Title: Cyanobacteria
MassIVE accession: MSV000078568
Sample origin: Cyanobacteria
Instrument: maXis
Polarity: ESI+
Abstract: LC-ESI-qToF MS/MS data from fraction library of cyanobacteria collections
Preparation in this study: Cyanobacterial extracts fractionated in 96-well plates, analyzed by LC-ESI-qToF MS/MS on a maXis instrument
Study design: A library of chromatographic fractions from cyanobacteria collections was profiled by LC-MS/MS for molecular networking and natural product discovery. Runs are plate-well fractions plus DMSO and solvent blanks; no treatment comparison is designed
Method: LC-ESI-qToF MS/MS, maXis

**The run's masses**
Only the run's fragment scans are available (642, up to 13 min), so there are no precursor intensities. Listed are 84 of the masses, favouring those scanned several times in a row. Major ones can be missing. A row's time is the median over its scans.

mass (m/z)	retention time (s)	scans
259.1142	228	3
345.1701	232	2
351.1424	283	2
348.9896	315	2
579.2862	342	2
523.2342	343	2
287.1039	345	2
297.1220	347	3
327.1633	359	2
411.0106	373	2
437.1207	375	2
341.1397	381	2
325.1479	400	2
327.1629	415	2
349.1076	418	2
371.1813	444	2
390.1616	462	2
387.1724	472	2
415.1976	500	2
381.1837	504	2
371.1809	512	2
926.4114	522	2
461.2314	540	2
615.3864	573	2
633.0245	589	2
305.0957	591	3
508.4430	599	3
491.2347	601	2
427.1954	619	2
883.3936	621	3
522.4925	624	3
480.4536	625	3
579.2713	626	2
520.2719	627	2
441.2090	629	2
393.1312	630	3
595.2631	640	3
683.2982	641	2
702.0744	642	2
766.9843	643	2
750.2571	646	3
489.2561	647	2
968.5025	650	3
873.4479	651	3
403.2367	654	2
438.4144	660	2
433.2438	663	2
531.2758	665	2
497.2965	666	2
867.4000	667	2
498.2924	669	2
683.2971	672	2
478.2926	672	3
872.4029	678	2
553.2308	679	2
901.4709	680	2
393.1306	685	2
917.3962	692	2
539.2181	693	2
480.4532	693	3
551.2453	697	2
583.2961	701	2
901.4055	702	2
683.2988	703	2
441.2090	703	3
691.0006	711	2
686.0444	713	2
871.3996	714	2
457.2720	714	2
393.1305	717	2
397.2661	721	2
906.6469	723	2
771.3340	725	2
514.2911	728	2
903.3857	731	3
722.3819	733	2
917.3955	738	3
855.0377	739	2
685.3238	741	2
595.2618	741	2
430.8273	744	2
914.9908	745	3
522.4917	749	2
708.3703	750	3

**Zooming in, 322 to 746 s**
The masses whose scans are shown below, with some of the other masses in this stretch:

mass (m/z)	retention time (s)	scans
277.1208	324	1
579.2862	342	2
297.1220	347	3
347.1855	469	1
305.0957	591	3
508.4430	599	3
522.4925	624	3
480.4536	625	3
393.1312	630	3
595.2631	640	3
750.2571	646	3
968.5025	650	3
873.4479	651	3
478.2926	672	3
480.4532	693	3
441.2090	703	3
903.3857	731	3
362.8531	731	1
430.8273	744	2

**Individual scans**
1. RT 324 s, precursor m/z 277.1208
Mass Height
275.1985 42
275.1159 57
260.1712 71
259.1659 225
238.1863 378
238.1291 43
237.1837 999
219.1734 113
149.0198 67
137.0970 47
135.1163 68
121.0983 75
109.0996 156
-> Best ion formula, uncertain: C14H17N2O4+. This spectrum alone may not be enough to confirm it. Some main peaks are unassigned, so the spectrum may be mixed.

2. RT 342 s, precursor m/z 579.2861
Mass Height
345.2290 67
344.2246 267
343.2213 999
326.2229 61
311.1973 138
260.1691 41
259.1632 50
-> Best ion formula, uncertain: C25H48NaO11S+. Another ion of the same compound would help confirm this.

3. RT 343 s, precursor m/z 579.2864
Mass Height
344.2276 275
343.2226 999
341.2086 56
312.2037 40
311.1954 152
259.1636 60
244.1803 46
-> C25H48NaO11S+; most likely C25H48O11S as [M+Na]+. No structure assigned. Another ion of the same compound would help confirm this.
Peak formulas, by exact mass:
341.2086 = C17H34NaO3S+
343.2226 = C22H31O3+

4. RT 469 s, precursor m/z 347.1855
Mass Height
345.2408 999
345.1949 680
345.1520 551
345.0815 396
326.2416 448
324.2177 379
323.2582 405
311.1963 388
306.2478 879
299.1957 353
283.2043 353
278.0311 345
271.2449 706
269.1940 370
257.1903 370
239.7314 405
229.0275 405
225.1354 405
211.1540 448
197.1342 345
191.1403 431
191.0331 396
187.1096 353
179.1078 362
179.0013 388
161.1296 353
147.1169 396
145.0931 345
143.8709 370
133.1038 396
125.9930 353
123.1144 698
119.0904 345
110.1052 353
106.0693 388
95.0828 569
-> Best ion formula, uncertain: C18H28NaO5+. May be an in-source fragment.

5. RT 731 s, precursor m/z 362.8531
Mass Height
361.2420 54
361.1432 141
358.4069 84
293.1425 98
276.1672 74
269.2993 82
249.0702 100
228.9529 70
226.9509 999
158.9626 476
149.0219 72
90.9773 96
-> Reads as inorganic or metal-containing ion.

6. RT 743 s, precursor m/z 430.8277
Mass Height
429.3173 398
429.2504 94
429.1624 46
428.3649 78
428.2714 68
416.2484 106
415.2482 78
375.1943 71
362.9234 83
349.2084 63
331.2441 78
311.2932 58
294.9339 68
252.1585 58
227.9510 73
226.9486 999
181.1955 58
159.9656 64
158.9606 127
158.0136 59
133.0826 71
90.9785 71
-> Reads as inorganic or metal-containing ion. This scan alone may not settle the call.

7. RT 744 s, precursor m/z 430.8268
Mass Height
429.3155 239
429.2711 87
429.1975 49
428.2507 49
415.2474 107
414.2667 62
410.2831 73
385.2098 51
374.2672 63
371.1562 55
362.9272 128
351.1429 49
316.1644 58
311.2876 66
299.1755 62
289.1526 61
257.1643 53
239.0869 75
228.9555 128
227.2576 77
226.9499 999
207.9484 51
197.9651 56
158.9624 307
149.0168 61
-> Reads as inorganic or metal-containing ion. This scan alone may not settle the call.

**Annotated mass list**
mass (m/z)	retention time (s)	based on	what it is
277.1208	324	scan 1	tentatively C14H17N2O4+ (the spectrum may be mixed)
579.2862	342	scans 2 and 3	probably C25H48O11S [M+Na]+
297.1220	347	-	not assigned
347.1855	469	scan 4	tentatively C18H28NaO5+
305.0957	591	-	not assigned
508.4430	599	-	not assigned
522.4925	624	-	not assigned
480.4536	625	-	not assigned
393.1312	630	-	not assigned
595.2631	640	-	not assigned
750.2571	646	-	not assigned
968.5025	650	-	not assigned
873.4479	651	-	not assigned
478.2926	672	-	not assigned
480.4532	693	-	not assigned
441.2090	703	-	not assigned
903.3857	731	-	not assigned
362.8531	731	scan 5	probably an inorganic or metal-containing ion
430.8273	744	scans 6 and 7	probably an inorganic or metal-containing ion